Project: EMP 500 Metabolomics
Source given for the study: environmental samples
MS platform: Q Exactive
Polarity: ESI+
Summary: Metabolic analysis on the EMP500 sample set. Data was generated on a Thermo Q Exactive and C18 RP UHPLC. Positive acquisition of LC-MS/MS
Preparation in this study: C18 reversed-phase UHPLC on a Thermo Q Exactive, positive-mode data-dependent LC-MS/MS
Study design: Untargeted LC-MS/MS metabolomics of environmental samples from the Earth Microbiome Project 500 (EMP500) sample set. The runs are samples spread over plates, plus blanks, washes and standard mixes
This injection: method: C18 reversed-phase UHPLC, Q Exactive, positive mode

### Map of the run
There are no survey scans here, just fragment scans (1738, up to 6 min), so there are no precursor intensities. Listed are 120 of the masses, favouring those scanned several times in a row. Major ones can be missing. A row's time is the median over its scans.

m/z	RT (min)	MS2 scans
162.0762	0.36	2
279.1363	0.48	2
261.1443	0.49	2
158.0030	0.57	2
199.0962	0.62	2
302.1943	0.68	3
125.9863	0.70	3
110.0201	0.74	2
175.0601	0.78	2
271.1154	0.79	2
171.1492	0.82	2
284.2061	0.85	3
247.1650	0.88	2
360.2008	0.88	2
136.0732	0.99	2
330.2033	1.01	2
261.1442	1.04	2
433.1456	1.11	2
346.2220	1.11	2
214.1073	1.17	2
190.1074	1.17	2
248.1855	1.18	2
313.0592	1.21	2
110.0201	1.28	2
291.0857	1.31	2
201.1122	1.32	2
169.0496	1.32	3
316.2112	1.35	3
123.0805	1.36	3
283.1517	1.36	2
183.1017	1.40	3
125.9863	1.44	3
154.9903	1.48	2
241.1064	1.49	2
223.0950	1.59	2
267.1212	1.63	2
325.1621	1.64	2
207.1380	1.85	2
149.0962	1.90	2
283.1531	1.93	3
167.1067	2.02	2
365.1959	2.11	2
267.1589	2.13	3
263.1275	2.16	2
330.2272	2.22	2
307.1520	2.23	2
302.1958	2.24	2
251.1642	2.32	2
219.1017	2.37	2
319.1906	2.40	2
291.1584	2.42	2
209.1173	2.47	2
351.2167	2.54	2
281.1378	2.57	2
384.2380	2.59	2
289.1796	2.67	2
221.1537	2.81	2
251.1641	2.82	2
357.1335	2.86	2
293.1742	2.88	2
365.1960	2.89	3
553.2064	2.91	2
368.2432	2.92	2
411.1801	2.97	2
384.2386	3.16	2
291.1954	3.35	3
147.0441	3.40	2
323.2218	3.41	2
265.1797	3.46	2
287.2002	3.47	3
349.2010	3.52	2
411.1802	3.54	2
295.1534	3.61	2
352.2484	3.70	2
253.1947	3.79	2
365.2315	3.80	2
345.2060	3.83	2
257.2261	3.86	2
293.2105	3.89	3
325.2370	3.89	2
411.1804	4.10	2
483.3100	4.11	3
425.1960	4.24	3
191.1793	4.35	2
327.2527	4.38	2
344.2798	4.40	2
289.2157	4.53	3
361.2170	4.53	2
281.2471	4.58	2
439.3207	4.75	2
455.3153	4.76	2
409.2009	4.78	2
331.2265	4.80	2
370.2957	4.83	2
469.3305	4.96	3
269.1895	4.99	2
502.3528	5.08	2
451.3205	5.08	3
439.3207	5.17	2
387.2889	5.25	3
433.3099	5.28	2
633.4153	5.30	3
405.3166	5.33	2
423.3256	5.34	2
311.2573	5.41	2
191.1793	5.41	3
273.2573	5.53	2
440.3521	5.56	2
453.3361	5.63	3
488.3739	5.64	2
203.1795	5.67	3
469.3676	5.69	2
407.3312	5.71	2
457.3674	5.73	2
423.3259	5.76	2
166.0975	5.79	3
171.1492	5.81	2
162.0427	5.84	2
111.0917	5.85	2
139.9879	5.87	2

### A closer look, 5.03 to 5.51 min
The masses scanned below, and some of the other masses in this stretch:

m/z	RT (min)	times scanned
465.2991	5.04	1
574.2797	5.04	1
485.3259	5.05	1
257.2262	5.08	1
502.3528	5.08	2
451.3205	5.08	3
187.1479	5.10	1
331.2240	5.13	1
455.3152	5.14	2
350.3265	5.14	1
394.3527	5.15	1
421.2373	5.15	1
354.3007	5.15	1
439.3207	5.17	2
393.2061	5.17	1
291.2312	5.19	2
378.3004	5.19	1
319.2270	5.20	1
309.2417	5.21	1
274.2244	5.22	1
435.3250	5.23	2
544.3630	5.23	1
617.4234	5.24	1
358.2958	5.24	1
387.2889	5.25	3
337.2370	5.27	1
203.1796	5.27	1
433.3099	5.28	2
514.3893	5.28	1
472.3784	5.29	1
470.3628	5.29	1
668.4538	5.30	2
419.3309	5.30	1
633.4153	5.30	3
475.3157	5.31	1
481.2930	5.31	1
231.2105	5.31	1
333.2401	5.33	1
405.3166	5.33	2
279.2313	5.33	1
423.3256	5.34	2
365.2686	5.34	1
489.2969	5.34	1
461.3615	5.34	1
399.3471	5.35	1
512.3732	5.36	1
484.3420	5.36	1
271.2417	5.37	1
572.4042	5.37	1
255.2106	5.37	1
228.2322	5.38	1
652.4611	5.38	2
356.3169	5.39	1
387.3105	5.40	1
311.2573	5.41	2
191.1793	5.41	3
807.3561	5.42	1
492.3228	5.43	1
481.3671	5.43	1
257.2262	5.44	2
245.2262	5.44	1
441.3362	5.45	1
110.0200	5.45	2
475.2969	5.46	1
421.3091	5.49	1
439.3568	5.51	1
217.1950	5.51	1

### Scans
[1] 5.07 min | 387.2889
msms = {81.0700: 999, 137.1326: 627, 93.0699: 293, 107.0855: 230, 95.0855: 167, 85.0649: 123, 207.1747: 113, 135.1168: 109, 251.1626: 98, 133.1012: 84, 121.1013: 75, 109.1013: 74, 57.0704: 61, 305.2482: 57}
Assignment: Composition C25H39O3+; not identified further.
Peaks: 57.0704 C4H9+; 81.0700 C6H9+; 85.0649 C5H9O+; 93.0699 C7H9+; 95.0855 C7H11+; 107.0855 C8H11+; 109.1013 C8H13+; 137.1326 C10H17+; 207.1747 C14H23O+; 305.2482 C20H33O2+ (loss of C5H6O)

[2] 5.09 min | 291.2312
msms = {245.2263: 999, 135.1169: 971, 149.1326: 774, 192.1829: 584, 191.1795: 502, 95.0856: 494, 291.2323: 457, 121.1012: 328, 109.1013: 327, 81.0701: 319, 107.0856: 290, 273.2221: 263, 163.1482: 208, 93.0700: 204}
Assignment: Composition C19H31O2+; not identified further.
Peaks: 81.0701 C6H9+; 93.0700 C7H9+; 95.0856 C7H11+; 107.0856 C8H11+; 109.1013 C8H13+; 149.1326 C11H17+; 163.1482 C12H19+; 191.1795 C14H23+; 245.2263 C18H29+ (loss of CH2O2); 273.2221 C19H29O+ (loss of H2O); 291.2323 C19H31O2+ (precursor)

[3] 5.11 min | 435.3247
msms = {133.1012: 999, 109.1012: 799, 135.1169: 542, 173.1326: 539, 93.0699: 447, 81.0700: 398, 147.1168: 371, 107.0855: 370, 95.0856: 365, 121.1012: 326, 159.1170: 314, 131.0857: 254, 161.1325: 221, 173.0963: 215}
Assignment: Composition C30H43O2+; not identified further.
Peaks: 81.0700 C6H9+; 93.0699 C7H9+; 95.0856 C7H11+; 107.0855 C8H11+; 109.1012 C8H13+; 161.1325 C12H17+; 173.0963 C12H13O+

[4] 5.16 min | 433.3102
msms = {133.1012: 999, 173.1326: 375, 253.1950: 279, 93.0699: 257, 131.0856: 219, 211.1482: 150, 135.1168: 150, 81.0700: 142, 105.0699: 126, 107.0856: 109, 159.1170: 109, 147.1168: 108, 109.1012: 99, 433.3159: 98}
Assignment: Composition C30H41O2+; not identified further.
Peaks: 81.0700 C6H9+; 93.0699 C7H9+; 105.0699 C8H9+; 107.0856 C8H11+; 109.1012 C8H13+; 211.1482 C16H19+; 253.1950 C19H25+

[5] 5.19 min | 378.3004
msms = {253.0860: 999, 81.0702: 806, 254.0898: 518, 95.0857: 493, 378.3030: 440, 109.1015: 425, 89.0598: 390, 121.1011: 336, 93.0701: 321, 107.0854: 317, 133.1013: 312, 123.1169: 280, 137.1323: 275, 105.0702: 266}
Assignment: Ion C23H40NO3+, likely [M+NH4]+ of C23H36O3; structure open.
Peaks: 81.0702 C6H9+; 93.0701 C7H9+; 95.0857 C7H11+; 105.0702 C8H9+; 107.0854 C8H11+; 109.1015 C8H13+; 137.1323 C10H17+; 378.3030 C23H40NO3+ (precursor)

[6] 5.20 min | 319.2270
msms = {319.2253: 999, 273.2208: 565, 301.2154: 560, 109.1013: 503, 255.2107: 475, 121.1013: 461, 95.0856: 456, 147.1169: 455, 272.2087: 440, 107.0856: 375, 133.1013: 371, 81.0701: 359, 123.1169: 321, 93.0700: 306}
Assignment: Composition C20H31O3+; not identified further. Likely class: Prenol lipids.
Peaks: 81.0701 C6H9+; 93.0700 C7H9+; 95.0856 C7H11+; 107.0856 C8H11+; 109.1013 C8H13+; 255.2107 C19H27+ (loss of CH2O2 + H2O); 273.2208 C19H29O+ (loss of CH2O2); 301.2154 C20H29O2+ (loss of H2O); 319.2253 C20H31O3+ (precursor)

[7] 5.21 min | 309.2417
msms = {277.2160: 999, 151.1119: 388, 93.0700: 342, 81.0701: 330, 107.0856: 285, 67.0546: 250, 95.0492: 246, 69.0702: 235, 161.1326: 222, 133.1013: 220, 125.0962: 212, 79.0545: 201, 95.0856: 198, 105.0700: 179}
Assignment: Composition C19H33O3+; not identified further. Likely class: Fatty Acyls.
Peaks: 67.0546 C5H7+; 69.0702 C5H9+; 79.0545 C6H7+; 81.0701 C6H9+; 93.0700 C7H9+; 95.0492 C6H7O+; 95.0856 C7H11+; 105.0700 C8H9+; 107.0856 C8H11+; 125.0962 C8H13O+; 151.1119 C10H15O+; 161.1326 C12H17+; 277.2160 C18H29O2+ (loss of CH4O)

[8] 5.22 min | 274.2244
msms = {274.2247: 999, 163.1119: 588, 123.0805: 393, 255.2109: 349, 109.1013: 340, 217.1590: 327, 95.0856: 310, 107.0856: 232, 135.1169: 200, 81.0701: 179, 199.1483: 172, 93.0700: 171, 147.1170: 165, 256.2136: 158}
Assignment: By mass alone: 109.1013 C8H13+, 107.0856 C8H11+, 95.0856 C7H11+, 93.0700 C7H9+, 81.0701 C6H9+.

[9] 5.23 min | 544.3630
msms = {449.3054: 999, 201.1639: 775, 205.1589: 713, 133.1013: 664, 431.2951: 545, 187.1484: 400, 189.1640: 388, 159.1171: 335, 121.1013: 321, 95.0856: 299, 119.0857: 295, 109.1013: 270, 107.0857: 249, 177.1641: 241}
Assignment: Ion C32H50NO6+, likely [M+NH4]+ of C32H46O6; structure open.
Peaks: 95.0856 C7H11+; 107.0857 C8H11+; 109.1013 C8H13+; 119.0857 C9H11+; 177.1641 C13H21+; 187.1484 C14H19+; 189.1640 C14H21+; 201.1639 C15H21+; 205.1589 C14H21O+; 431.2951 C30H39O2+; 449.3054 C30H41O3+

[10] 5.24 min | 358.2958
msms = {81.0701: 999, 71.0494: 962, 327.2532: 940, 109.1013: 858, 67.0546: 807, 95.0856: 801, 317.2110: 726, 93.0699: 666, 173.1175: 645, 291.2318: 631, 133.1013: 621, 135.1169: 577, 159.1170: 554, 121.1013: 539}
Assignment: Composition C20H40NO4+; not identified further.
Peaks: 67.0546 C5H7+; 71.0494 C4H7O+; 81.0701 C6H9+; 93.0699 C7H9+; 95.0856 C7H11+; 109.1013 C8H13+; 291.2318 C19H31O2+; 327.2532 C19H35O4+ (loss of CH5N)

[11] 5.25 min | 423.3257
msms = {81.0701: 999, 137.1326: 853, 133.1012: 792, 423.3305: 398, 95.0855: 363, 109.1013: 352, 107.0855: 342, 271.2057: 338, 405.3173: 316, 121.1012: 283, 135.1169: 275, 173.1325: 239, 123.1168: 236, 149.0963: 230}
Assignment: Composition C29H43O2+; not identified further.
Peaks: 81.0701 C6H9+; 95.0855 C7H11+; 107.0855 C8H11+; 109.1013 C8H13+; 137.1326 C10H17+; 149.0963 C10H13O+; 271.2057 C19H27O+; 405.3173 C29H41O+ (loss of H2O); 423.3305 C29H43O2+ (precursor)

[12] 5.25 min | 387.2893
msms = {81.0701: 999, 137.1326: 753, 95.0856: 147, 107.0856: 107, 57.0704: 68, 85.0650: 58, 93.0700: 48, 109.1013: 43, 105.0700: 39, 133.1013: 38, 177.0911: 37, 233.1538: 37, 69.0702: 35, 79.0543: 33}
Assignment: Composition C25H39O3+; not identified further.
Peaks: 57.0704 C4H9+; 81.0701 C6H9+; 85.0650 C5H9O+; 93.0700 C7H9+; 95.0856 C7H11+; 107.0856 C8H11+; 109.1013 C8H13+; 137.1326 C10H17+

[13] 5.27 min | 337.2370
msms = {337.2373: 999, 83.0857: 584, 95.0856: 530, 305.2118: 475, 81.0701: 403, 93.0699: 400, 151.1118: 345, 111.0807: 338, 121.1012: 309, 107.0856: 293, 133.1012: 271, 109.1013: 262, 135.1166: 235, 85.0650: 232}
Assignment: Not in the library, but it fragments like FA 18:3;O offset by +42.0106 = +C2H2O. 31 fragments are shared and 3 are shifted. Likely C20H32O4, observed as [M+H]+. The formula is firmer than the structure.
Peaks: 81.0701 C6H9+; 83.0857 C6H11+; 93.0699 C7H9+; 95.0856 C7H11+; 107.0856 C8H11+; 109.1013 C8H13+; 111.0807 C7H11O+; 151.1118 C10H15O+; 337.2373 C20H33O4+ (precursor)

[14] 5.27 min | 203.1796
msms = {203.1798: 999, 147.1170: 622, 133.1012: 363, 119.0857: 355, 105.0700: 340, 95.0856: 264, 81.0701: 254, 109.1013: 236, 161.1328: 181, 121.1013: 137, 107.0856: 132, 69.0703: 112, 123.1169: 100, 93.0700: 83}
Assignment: Composition C15H23+; not identified further.
Peaks: 69.0703 C5H9+; 81.0701 C6H9+; 93.0700 C7H9+; 95.0856 C7H11+; 105.0700 C8H9+ (loss of C7H14); 107.0856 C8H11+ (loss of C7H12); 109.1013 C8H13+ (loss of C7H10); 119.0857 C9H11+ (loss of C6H12); 161.1328 C12H17+ (loss of C3H6); 203.1798 C15H23+ (precursor)

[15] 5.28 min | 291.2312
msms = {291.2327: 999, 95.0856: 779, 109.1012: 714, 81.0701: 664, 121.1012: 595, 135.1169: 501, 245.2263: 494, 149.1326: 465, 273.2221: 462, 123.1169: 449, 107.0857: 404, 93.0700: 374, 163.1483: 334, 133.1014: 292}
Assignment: Composition C19H31O2+; not identified further.
Peaks: 81.0701 C6H9+; 93.0700 C7H9+; 95.0856 C7H11+; 107.0857 C8H11+; 109.1012 C8H13+; 149.1326 C11H17+; 163.1483 C12H19+; 245.2263 C18H29+ (loss of CH2O2); 273.2221 C19H29O+ (loss of H2O); 291.2327 C19H31O2+ (precursor)

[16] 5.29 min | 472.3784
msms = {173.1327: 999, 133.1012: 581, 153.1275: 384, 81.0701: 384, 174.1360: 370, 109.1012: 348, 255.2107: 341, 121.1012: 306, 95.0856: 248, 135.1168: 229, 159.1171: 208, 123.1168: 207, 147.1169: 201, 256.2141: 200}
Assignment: Tentative composition C30H50NO3+.
Peaks: 81.0701 C6H9+; 95.0856 C7H11+; 109.1012 C8H13+; 153.1275 C10H17O+; 255.2107 C19H27+

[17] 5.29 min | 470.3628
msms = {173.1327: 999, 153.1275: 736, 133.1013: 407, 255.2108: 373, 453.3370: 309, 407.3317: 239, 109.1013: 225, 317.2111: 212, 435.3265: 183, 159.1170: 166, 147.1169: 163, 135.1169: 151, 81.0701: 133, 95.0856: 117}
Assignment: Composition C30H48NO3+; not identified further.
Peaks: 81.0701 C6H9+; 95.0856 C7H11+; 109.1013 C8H13+; 153.1275 C10H17O+; 255.2108 C19H27+; 317.2111 C20H29O3+; 407.3317 C29H43O+ (loss of CH5NO2); 435.3265 C30H43O2+ (loss of H2O + NH3); 453.3370 C30H45O3+ (loss of NH3)

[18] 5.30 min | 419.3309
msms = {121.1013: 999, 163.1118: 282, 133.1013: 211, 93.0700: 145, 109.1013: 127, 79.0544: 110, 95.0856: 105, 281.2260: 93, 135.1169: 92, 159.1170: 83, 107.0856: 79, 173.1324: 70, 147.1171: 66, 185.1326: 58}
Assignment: Tentative composition C30H43O+.
Peaks: 79.0544 C6H7+; 93.0700 C7H9+; 95.0856 C7H11+; 107.0856 C8H11+; 109.1013 C8H13+; 163.1118 C11H15O+; 185.1326 C14H17+; 281.2260 C21H29+

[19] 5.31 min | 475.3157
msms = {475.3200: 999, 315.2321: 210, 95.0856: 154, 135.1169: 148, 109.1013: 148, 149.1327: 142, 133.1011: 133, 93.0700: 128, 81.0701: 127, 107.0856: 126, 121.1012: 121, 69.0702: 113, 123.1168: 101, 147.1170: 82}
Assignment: Ion C30H44NaO3+, likely [M+Na]+ of C30H44O3; structure open. Another ion of the same compound would help confirm this.
Peaks: 69.0702 C5H9+; 81.0701 C6H9+; 93.0700 C7H9+; 95.0856 C7H11+; 107.0856 C8H11+; 109.1013 C8H13+; 149.1327 C11H17+; 315.2321 C21H31O2+; 475.3200 C30H44NaO3+ (precursor)

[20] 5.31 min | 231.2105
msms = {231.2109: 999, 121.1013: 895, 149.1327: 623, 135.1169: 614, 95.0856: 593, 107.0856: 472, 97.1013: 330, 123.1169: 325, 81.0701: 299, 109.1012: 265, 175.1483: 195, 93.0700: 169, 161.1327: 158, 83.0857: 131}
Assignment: Composition C17H27+; not identified further.
Peaks: 81.0701 C6H9+; 83.0857 C6H11+; 93.0700 C7H9+; 95.0856 C7H11+; 97.1013 C7H13+; 107.0856 C8H11+; 109.1012 C8H13+; 149.1327 C11H17+ (loss of C6H10); 161.1327 C12H17+ (loss of C5H10); 175.1483 C13H19+ (loss of C4H8); 231.2109 C17H27+ (precursor)

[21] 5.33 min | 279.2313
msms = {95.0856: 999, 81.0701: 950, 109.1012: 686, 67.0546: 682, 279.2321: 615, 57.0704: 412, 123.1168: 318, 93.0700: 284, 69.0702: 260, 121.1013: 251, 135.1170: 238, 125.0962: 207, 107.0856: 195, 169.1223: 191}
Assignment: Composition C18H31O2+; not identified further. Likely class: Fatty Acyls.
Peaks: 57.0704 C4H9+; 67.0546 C5H7+; 69.0702 C5H9+; 81.0701 C6H9+; 93.0700 C7H9+; 95.0856 C7H11+; 107.0856 C8H11+; 109.1012 C8H13+; 125.0962 C8H13O+; 169.1223 C10H17O2+; 279.2321 C18H31O2+ (precursor)

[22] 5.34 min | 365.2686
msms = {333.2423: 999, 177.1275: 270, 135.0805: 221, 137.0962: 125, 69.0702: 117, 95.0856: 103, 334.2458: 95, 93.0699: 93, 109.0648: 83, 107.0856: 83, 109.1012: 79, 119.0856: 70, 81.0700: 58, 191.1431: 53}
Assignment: Ion C22H37O4+, likely [M+H]+ of C22H36O4; structure open.
Peaks: 69.0702 C5H9+; 81.0700 C6H9+; 93.0699 C7H9+; 95.0856 C7H11+; 107.0856 C8H11+; 109.0648 C7H9O+; 109.1012 C8H13+; 119.0856 C9H11+; 135.0805 C9H11O+; 137.0962 C9H13O+; 177.1275 C12H17O+; 191.1431 C13H19O+; 333.2423 C21H33O3+ (loss of CH4O)

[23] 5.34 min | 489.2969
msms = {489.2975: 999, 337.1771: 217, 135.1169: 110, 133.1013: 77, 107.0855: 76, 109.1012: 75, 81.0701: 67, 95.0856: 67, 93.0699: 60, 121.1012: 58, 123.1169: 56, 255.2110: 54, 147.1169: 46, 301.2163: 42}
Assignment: Ion C30H42NaO4+, likely [M+Na]+ of C30H42O4; structure open. Another ion of the same compound would help confirm this.
Peaks: 81.0701 C6H9+; 93.0699 C7H9+; 95.0856 C7H11+; 107.0855 C8H11+; 109.1012 C8H13+; 255.2110 C19H27+; 301.2163 C20H29O2+; 337.1771 C20H26NaO3+; 489.2975 C30H42NaO4+ (precursor)

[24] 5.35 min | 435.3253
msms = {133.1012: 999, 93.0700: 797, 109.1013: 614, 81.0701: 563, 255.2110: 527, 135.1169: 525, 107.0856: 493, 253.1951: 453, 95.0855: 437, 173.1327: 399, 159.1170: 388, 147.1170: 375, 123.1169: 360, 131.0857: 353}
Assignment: Composition C30H43O2+; not identified further.
Peaks: 81.0701 C6H9+; 93.0700 C7H9+; 95.0855 C7H11+; 107.0856 C8H11+; 109.1013 C8H13+; 253.1951 C19H25+; 255.2110 C19H27+

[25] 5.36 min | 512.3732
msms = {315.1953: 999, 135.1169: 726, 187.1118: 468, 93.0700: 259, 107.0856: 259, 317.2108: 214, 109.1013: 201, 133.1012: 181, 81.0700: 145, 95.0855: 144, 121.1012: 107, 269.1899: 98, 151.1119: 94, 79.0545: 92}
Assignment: Ion C32H50NO4+, likely [M+NH4]+ of C32H46O4; structure open.
Peaks: 79.0545 C6H7+; 81.0700 C6H9+; 93.0700 C7H9+; 95.0855 C7H11+; 107.0856 C8H11+; 109.1013 C8H13+; 151.1119 C10H15O+; 187.1118 C13H15O+; 269.1899 C19H25O+; 315.1953 C20H27O3+; 317.2108 C20H29O3+

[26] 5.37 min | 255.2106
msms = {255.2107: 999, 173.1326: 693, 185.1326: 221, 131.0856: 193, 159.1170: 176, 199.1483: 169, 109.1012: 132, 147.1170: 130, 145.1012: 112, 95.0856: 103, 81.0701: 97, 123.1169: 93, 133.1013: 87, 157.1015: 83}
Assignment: Composition C19H27+; not identified further.
Peaks: 81.0701 C6H9+; 95.0856 C7H11+; 109.1012 C8H13+; 157.1015 C12H13+ (loss of C7H14); 185.1326 C14H17+ (loss of C5H10); 199.1483 C15H19+ (loss of C4H8); 255.2107 C19H27+ (precursor)

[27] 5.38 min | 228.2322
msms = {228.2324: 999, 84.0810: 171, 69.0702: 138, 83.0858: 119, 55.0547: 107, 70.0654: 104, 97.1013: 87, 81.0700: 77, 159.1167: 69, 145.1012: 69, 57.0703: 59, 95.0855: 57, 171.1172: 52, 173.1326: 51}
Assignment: Ion C14H30NO+, likely [M+H]+ of C14H29NO; structure open.
Peaks: 55.0547 C4H7+; 57.0703 C4H9+; 69.0702 C5H9+; 70.0654 C4H8N+; 81.0700 C6H9+; 83.0858 C6H11+; 84.0810 C5H10N+; 95.0855 C7H11+; 97.1013 C7H13+; 228.2324 C14H30NO+ (precursor)

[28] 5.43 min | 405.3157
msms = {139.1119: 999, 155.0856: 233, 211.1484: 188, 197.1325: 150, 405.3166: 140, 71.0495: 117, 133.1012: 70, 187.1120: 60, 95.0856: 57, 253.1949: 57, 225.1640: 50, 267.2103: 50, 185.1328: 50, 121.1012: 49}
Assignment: Composition C29H41O+; not identified further. Another ion of the same compound would help confirm this.
Peaks: 71.0495 C4H7O+; 95.0856 C7H11+; 139.1119 C9H15O+; 155.0856 C12H11+; 185.1328 C14H17+; 187.1120 C13H15O+; 197.1325 C15H17+; 211.1484 C16H19+; 225.1640 C17H21+; 253.1949 C19H25+; 267.2103 C20H27+; 405.3166 C29H41O+ (precursor)

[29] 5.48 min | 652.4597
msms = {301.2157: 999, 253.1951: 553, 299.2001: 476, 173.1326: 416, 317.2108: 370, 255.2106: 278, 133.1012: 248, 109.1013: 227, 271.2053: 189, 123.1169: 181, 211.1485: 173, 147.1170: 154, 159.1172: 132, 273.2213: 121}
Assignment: Ion C40H62NO6+, likely [M+NH4]+ of C40H58O6; structure open.
Peaks: 109.1013 C8H13+; 211.1485 C16H19+; 253.1951 C19H25+; 255.2106 C19H27+; 271.2053 C19H27O+; 273.2213 C19H29O+; 299.2001 C20H27O2+; 301.2157 C20H29O2+; 317.2108 C20H29O3+

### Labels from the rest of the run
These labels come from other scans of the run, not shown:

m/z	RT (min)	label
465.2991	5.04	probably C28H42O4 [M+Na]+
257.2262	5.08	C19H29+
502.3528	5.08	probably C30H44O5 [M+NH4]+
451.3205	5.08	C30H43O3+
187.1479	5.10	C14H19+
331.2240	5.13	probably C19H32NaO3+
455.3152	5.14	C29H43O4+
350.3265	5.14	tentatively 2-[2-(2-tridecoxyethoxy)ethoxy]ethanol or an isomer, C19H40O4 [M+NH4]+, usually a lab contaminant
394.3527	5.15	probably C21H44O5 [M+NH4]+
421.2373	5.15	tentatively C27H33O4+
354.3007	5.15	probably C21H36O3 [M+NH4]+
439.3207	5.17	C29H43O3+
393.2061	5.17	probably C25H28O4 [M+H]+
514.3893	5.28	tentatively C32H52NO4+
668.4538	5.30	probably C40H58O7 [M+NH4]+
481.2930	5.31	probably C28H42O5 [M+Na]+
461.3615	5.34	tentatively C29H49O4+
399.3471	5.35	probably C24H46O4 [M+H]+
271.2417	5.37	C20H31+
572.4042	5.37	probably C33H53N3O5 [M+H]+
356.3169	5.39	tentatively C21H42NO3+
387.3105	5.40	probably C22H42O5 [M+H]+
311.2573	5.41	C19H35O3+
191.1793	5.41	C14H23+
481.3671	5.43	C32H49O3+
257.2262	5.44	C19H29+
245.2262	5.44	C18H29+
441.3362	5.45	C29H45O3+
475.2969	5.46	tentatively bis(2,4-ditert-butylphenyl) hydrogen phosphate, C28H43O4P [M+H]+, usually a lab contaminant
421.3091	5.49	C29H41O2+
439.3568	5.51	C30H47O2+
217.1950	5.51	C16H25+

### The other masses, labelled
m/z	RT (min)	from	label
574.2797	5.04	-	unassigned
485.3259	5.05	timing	probably [M+H]+ of the molecule that gives 502.3528 (C30H44O5)
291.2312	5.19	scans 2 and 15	C19H31O2+
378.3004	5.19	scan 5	probably C23H36O3 [M+NH4]+
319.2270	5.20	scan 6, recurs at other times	C20H31O3+ (perhaps background, or a peak's tail)
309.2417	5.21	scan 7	C19H33O3+
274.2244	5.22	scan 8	unassigned
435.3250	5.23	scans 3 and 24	C30H43O2+
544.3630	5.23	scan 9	probably C32H46O6 [M+NH4]+
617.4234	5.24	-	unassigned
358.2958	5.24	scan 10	C20H40NO4+
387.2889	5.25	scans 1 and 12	C25H39O3+
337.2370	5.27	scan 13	probably C20H32O4 [M+H]+
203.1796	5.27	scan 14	C15H23+
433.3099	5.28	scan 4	C30H41O2+
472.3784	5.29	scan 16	tentatively C30H50NO3+
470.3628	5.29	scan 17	C30H48NO3+
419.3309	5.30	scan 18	tentatively C30H43O+
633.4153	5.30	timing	probably [M+H-H2O]+ of the molecule that gives 668.4538 (C40H58O7)
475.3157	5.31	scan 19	probably C30H44O3 [M+Na]+
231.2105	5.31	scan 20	C17H27+
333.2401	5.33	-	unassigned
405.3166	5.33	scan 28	probably C29H41O+
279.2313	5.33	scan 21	C18H31O2+
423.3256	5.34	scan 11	C29H43O2+
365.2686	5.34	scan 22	probably C22H36O4 [M+H]+
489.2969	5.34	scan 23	probably C30H42O4 [M+Na]+
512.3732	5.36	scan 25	probably C32H46O4 [M+NH4]+
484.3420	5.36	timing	probably [M+NH4]+ of the molecule that gives 489.2969 (C30H42O4)
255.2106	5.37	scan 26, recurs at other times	C19H27+ (perhaps background, or a peak's tail)
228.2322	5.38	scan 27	probably C14H29NO [M+H]+
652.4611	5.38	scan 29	probably C40H58O6 [M+NH4]+
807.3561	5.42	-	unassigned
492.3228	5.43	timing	probably [M+NH4]+ of the molecule that gives 475.2969 (C28H43O4P), usually a lab contaminant
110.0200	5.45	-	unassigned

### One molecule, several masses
- At 5.08 min, 2 masses probably come from one molecule, C30H44O5: 502.3528 [M+NH4]+ and 485.3259 [M+H]+.
- At 5.30 min, 2 masses probably come from one molecule, C40H58O7: 668.4538 [M+NH4]+ and 633.4153 [M+H-H2O]+.
- At 5.34 min, 2 masses probably come from one molecule, C30H42O4: 489.2969 [M+Na]+ and 484.3420 [M+NH4]+.
- At 5.46 min, 2 masses probably come from one molecule, tentatively bis(2,4-ditert-butylphenyl) hydrogen phosphate (C28H43O4P), usually a lab contaminant: 475.2969 [M+H]+ and 492.3228 [M+NH4]+.